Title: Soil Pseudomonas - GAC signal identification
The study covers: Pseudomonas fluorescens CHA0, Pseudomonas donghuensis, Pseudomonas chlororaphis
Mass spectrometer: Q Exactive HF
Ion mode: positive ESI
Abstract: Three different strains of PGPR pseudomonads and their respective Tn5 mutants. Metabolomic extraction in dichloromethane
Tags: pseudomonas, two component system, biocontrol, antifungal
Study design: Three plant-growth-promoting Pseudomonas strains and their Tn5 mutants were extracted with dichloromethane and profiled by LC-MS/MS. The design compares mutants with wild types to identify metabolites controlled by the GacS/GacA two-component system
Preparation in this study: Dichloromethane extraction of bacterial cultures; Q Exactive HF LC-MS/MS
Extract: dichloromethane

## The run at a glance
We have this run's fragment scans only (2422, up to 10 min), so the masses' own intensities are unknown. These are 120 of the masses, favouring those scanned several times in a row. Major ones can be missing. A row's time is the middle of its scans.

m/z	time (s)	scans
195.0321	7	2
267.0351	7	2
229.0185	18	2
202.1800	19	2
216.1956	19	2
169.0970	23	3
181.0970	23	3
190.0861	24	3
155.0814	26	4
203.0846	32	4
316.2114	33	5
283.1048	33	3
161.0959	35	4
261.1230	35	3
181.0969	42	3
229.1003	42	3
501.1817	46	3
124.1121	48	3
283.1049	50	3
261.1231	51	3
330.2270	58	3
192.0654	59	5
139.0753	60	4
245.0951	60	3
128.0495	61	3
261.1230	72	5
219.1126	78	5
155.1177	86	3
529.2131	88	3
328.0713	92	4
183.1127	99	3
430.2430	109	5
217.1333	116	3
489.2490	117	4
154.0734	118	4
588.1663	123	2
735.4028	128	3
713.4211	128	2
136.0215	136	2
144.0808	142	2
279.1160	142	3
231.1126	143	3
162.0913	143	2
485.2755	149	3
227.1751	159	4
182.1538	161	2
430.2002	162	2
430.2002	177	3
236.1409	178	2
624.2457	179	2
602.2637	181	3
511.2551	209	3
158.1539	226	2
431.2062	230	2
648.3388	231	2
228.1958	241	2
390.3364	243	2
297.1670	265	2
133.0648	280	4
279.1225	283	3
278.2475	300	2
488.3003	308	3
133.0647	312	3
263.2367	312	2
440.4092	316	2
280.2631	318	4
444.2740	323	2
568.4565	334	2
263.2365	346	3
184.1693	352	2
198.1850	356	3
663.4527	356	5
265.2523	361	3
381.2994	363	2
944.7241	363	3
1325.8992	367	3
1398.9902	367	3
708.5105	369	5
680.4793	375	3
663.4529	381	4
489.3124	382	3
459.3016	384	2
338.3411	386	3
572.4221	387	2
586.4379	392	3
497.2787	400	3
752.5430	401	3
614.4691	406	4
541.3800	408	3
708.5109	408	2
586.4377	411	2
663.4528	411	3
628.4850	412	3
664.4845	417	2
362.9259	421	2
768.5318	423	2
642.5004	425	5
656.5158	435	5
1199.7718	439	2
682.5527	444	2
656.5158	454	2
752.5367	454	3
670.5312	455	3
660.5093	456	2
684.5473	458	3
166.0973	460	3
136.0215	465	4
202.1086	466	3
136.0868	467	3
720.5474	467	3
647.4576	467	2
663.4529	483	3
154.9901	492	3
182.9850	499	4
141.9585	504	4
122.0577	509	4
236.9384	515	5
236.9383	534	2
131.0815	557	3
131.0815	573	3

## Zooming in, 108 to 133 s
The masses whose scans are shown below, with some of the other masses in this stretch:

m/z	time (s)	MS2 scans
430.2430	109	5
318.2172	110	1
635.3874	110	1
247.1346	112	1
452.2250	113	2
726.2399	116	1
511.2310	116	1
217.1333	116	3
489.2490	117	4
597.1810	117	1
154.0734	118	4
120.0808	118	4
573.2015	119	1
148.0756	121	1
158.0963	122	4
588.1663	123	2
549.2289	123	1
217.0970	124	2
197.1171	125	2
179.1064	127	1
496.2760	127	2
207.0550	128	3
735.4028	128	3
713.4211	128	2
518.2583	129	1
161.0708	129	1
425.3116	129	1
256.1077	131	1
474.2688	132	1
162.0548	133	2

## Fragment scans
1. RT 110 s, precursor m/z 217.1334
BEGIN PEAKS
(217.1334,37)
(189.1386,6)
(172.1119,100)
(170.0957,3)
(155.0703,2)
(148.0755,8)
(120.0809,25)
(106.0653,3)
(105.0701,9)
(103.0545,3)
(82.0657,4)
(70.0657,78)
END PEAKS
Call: The ion is C13H17N2O+.
Assigned peaks: 217.1334 C13H17N2O+ (precursor); 189.1386 C12H17N2+ (loss of CO); 172.1119 C12H14N+ (loss of CH3NO); 148.0755 C9H10NO+ (loss of C4H7N); 120.0809 C8H10N+ (loss of C5H7NO); 105.0701 C8H9+; 70.0657 C4H8N+

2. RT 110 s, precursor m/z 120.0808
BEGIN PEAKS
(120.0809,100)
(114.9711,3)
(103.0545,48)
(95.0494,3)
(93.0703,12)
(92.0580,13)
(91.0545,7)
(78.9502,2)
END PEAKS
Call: The ion is C8H10N+.
Assigned peaks: 120.0809 C8H10N+ (precursor); 103.0545 C8H7+ (loss of NH3); 93.0703 C7H9+ (loss of HCN); 91.0545 C7H7+ (loss of CH3N)

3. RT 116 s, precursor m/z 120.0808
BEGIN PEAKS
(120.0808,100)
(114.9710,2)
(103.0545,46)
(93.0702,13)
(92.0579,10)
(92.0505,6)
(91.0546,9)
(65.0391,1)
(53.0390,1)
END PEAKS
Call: The ion is C8H10N+. Likely class: Organonitrogen compounds.
Assigned peaks: 120.0808 C8H10N+ (precursor); 103.0545 C8H7+ (loss of NH3); 93.0702 C7H9+ (loss of HCN); 92.0505 C6H6N+ (loss of C2H4); 91.0546 C7H7+ (loss of CH3N)

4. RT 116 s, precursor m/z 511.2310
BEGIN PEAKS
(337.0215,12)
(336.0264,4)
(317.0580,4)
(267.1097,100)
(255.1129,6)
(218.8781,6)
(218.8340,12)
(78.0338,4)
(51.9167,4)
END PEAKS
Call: The ion is C28H32N4NaO4+. Another ion of the same compound would help confirm this.
Assigned peaks: 255.1129 C15H15N2O2+

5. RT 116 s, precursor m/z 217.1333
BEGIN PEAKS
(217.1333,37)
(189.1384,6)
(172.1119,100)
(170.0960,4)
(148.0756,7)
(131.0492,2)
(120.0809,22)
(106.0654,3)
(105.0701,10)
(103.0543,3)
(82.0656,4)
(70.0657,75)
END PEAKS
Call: The ion is C13H17N2O+. Possibly formed in the source.
Assigned peaks: 217.1333 C13H17N2O+ (precursor); 189.1384 C12H17N2+ (loss of CO); 172.1119 C12H14N+ (loss of CH3NO); 148.0756 C9H10NO+ (loss of C4H7N); 120.0809 C8H10N+ (loss of C5H7NO); 105.0701 C8H9+; 70.0657 C4H8N+

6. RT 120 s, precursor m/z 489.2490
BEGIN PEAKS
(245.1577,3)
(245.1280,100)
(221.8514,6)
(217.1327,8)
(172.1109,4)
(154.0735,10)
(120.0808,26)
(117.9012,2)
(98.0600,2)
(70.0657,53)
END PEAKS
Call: The ion is C28H33N4O4+.
Assigned peaks: 245.1280 C14H17N2O2+; 120.0808 C8H10N+; 70.0657 C4H8N+

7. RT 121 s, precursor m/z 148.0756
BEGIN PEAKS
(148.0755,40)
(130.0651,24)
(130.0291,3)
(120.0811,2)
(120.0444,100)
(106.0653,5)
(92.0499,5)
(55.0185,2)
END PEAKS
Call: The ion is C9H10NO+.
Assigned peaks: 148.0755 C9H10NO+ (precursor); 130.0651 C9H8N+ (loss of H2O); 120.0444 C7H6NO+ (loss of C2H4); 106.0653 C7H8N+ (loss of C2H2O); 92.0499 C6H6N+ (loss of C3H4O)
Ranked candidates for C9H9NO [M+H]+: 1-(2-aminophenyl)prop-2-en-1-one, C=CC(=O)c1ccccc1N 19%; not listed 81%

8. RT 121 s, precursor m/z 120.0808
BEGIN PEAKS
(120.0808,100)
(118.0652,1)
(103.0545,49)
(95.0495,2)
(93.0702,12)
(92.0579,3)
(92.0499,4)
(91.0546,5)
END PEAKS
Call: The ion is C8H10N+.
Assigned peaks: 120.0808 C8H10N+ (precursor); 103.0545 C8H7+ (loss of NH3); 93.0702 C7H9+ (loss of HCN); 92.0499 C6H6N+ (loss of C2H4); 91.0546 C7H7+ (loss of CH3N)

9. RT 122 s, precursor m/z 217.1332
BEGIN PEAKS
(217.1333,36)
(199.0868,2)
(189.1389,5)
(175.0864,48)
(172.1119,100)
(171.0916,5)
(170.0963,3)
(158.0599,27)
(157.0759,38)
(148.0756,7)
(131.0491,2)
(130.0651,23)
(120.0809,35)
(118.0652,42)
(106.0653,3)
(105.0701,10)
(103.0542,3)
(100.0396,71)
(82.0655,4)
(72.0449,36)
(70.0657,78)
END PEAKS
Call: The ion is C13H17N2O+.
Assigned peaks: 217.1333 C13H17N2O+ (precursor); 189.1389 C12H17N2+ (loss of CO); 175.0864 C10H11N2O+ (loss of C3H6); 172.1119 C12H14N+ (loss of CH3NO); 171.0916 C11H11N2+ (loss of C2H6O); 158.0599 C10H8NO+ (loss of C3H9N); 157.0759 C10H9N2+ (loss of C3H8O); 148.0756 C9H10NO+ (loss of C4H7N); 130.0651 C9H8N+ (loss of C4H9NO); 120.0809 C8H10N+ (loss of C5H7NO); 118.0652 C8H8N+ (loss of C5H9NO); 105.0701 C8H9+; 82.0655 C5H8N+; 72.0449 C3H6NO+; 70.0657 C4H8N+

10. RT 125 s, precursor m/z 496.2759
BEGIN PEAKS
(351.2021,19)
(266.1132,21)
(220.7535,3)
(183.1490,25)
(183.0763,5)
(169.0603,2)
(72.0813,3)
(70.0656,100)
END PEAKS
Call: Likely formula C23H37N5O7 ([M+H]+, ion C23H38N5O7+).
Assigned peaks: 351.2021 C17H27N4O4+; 266.1132 C12H16N3O4+; 183.1490 C10H19N2O+; 183.0763 C8H11N2O3+; 70.0656 C4H8N+
Ranked candidates for C23H37N5O7 [M+H]+: CCC(C)C(NC(=O)C1CCCN1C(=O)CNC(=O)C1CCC(=O)N1)C(=O)NC(C(=O)O)C(C)C (in silico) 8%; CC(C)CC(NC(=O)C1CCCN1C(=O)CNC(=O)C1CCC(=O)N1)C(=O)NC(C(=O)O)C(C)C (in silico) 6%; not listed 86%

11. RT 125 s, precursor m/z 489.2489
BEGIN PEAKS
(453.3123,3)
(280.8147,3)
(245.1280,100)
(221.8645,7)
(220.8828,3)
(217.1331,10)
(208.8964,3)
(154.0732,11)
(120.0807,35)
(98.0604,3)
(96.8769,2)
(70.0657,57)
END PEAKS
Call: The ion is C28H33N4O4+.
Assigned peaks: 245.1280 C14H17N2O2+; 217.1331 C13H17N2O+; 154.0732 C7H10N2O2+•; 120.0807 C8H10N+; 70.0657 C4H8N+

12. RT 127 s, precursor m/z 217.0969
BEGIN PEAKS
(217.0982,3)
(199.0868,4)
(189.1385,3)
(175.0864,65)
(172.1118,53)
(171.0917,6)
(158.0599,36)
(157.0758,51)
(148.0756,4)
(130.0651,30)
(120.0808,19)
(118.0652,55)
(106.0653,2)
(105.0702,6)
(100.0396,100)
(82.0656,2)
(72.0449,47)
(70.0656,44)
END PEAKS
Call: The ion is C12H13N2O2+.
Assigned peaks: 217.0982 C12H13N2O2+ (precursor); 199.0868 C12H11N2O+ (loss of H2O); 175.0864 C10H11N2O+ (loss of C2H2O); 171.0917 C11H11N2+ (loss of CH2O2); 158.0599 C10H8NO+ (loss of C2H5NO); 157.0758 C10H9N2+ (loss of C2H4O2); 130.0651 C9H8N+ (loss of C3H5NO2); 120.0808 C8H10N+ (loss of C4H3NO2); 118.0652 C8H8N+ (loss of C4H5NO2); 105.0702 C8H9+; 100.0396 C4H6NO2+; 72.0449 C3H6NO+; 70.0656 C4H8N+

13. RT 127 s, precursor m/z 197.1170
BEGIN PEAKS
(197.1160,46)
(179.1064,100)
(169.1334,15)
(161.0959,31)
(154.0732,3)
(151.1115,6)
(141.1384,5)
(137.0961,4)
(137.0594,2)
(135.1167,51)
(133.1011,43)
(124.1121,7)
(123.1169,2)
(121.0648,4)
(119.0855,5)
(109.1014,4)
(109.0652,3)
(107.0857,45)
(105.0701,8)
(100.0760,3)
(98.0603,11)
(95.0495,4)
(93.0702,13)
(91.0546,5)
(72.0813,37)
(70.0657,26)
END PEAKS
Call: Neutral formula C11H16O3 ([M+H]+); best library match Loliolide, SMILES C1C(O)CC2(C)OC(=O)C=C2C1(C)C.
Assigned peaks: 197.1160 C11H17O3+ (precursor); 179.1064 C11H15O2+ (loss of H2O); 161.0959 C11H13O+ (loss of 2 H2O); 151.1115 C10H15O+ (loss of CH2O2); 137.0961 C9H13O+ (loss of C2H4O2); 137.0594 C8H9O2+ (loss of C3H8O); 135.1167 C10H15+ (loss of CH2O3); 133.1011 C10H13+ (loss of CH2O2 + H2O); 123.1169 C9H15+ (loss of C2H2O3); 121.0648 C8H9O+ (loss of C3H8O2); 119.0855 C9H11+ (loss of C2H6O3); 109.1014 C8H13+ (loss of C3H4O3); 109.0652 C7H9O+ (loss of C4H8O2); 107.0857 C8H11+ (loss of C3H6O3); 105.0701 C8H9+ (loss of C3H8O3); 95.0495 C6H7O+; 93.0702 C7H9+; 91.0546 C7H7+

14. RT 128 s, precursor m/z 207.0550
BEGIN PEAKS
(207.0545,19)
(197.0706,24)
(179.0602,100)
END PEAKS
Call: C13H8N2O2, seen as [M+H-H2O]+; assigned to phenazine-1-carboxylic acid, O=C(O)c1cccc2nc3ccccc3nc12.
Assigned peaks: 207.0545 C13H7N2O+ (precursor); 179.0602 C12H7N2+ (loss of CO)
Ranked candidates for C13H8N2O2 [M+H-H2O]+: phenazine-1-carboxylic acid, O=C(O)c1cccc2nc3ccccc3nc12 96%; not listed 4%

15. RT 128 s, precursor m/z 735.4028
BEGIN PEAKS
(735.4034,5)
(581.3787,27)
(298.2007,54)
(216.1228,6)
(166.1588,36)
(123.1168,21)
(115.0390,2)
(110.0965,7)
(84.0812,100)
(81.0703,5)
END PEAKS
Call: Fragments with one fitting formula: 166.1588 C11H20N+, 123.1168 C9H15+, 110.0965 C7H12N+, 84.0812 C5H10N+, 81.0703 C6H9+. No formula scored well. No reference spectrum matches.

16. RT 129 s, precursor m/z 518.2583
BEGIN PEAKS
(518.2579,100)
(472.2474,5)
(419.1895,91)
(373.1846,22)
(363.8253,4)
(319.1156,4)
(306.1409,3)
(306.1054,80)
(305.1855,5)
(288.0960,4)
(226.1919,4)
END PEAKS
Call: Elutes with scan 10, and the two masses fit one molecule, C23H37N5O7, as [M+H]+ there and [M+Na]+ here. That would make the ion C23H37N5NaO7+.
Assigned peaks: 518.2579 C23H37N5NaO7+ (precursor); 419.1895 C18H28N4NaO6+ (loss of C5H9NO); 373.1846 C17H26N4NaO4+; 319.1156 C15H20NaO6+; 305.1855 C17H25N2O3+; 288.0960 C12H15N3NaO4+; 226.1919 C12H24N3O+
Ranked candidates for C23H37N5O7 [M+Na]+: CCC(C)C(NC(=O)C1CCCN1C(=O)CNC(=O)C1CCC(=O)N1)C(=O)NC(C(=O)O)C(C)C (in silico) 15%; CC(C)CC(NC(=O)C1CCCN1C(=O)CNC(=O)C1CCC(=O)N1)C(=O)NC(C(=O)O)C(C)C (in silico) 7%; not listed 78%

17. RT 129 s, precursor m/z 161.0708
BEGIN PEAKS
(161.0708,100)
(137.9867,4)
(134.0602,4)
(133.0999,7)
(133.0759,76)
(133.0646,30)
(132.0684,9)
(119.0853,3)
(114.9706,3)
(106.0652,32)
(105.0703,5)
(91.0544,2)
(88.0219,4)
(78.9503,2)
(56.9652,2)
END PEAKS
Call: Likely formula C9H8N2O ([M+H]+, ion C9H9N2O+).
Assigned peaks: 161.0708 C9H9N2O+ (precursor); 134.0602 C8H8NO+ (loss of HCN); 133.0759 C8H9N2+ (loss of CO); 132.0684 C8H8N2+•; 106.0652 C7H8N+ (loss of C2HNO); 105.0703 C8H9+ (loss of CN2O)
Ranked candidates for C9H8N2O [M+H]+: N-(1H-indol-3-yl)formamide, O=CNc1c[nH]c2ccccc12 19%; 4-(1,3-oxazol-5-yl)aniline, Nc1ccc(-c2cnco2)cc1 4%; not listed 77%

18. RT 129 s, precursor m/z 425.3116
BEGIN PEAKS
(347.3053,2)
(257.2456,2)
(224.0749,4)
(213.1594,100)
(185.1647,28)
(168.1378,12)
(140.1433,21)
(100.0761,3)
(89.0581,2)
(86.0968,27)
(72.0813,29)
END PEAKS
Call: The ion is C22H41N4O4+.
Assigned peaks: 213.1594 C11H21N2O2+; 185.1647 C10H21N2O+; 168.1378 C10H18NO+; 140.1433 C9H18N+; 86.0968 C5H12N+; 72.0813 C4H10N+

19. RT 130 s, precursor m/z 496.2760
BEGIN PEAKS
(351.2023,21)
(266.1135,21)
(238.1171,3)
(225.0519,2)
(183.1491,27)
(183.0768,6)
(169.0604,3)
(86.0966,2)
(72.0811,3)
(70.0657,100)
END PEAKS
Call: Likely formula C23H37N5O7 ([M+H]+, ion C23H38N5O7+). Likely class: Polypeptides.
Assigned peaks: 351.2023 C17H27N4O4+; 266.1135 C12H16N3O4+; 183.1491 C10H19N2O+; 183.0768 C8H11N2O3+; 70.0657 C4H8N+
Ranked candidates for C23H37N5O7 [M+H]+: CCC(C)C(NC(=O)C1CCCN1C(=O)CNC(=O)C1CCC(=O)N1)C(=O)NC(C(=O)O)C(C)C (in silico) 8%; CC(C)CC(NC(=O)C1CCCN1C(=O)CNC(=O)C1CCC(=O)N1)C(=O)NC(C(=O)O)C(C)C (in silico) 6%; not listed 86%

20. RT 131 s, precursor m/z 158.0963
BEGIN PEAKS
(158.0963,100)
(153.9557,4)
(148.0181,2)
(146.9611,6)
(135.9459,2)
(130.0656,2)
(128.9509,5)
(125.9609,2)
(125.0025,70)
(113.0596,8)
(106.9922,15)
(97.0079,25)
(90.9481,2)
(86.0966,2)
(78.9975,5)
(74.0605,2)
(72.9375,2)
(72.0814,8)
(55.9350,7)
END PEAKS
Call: No formula scored well. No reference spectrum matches.

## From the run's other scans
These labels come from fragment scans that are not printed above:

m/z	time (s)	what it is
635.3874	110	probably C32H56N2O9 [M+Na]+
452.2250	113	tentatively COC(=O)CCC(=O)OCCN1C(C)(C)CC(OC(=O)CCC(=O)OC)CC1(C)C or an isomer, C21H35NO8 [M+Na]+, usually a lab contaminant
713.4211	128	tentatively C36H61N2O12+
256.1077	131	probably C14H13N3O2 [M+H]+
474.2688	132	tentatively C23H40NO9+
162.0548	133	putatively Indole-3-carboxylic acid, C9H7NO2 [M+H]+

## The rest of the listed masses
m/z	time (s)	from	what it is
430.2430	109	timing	probably [M+H]+ of the molecule that gives 452.2250 (C21H35NO8), usually a lab contaminant
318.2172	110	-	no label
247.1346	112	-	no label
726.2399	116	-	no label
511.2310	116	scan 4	probably C28H32N4NaO4+
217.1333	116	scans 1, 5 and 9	C13H17N2O+
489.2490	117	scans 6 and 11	C28H33N4O4+
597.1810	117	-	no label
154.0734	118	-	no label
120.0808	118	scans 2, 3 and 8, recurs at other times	C8H10N+ (perhaps background, or a peak's tail)
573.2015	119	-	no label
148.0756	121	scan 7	C9H10NO+
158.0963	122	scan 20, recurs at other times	no label (perhaps background, or a peak's tail)
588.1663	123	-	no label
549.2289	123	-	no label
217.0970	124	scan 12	C12H13N2O2+
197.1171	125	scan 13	putatively Loliolide, C11H16O3 [M+H]+
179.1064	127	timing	probably [M+H-H2O]+ of the molecule that gives 197.1171 (putatively Loliolide)
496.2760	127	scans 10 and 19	probably C23H37N5O7 [M+H]+
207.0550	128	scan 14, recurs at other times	phenazine-1-carboxylic acid, C13H8N2O2 [M+H-H2O]+ (perhaps background, or a peak's tail)
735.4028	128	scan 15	no label
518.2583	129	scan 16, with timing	probably [M+Na]+ of the molecule that gives 496.2760 (C23H37N5O7)
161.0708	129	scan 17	probably C9H8N2O [M+H]+
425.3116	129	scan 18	C22H41N4O4+

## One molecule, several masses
- At 113 s, 2 masses probably come from one molecule, tentatively COC(=O)CCC(=O)OCCN1C(C)(C)CC(OC(=O)CCC(=O)OC)CC1(C)C or an isomer (C21H35NO8), usually a lab contaminant: 452.2250 [M+Na]+ and 430.2430 [M+H]+.
- At 125 s, 2 masses probably come from one molecule, putatively Loliolide (C11H16O3): 197.1171 [M+H]+ and 179.1064 [M+H-H2O]+.
- At 127 s, 2 masses probably come from one molecule, C23H37N5O7: 496.2760 [M+H]+ and 518.2583 [M+Na]+.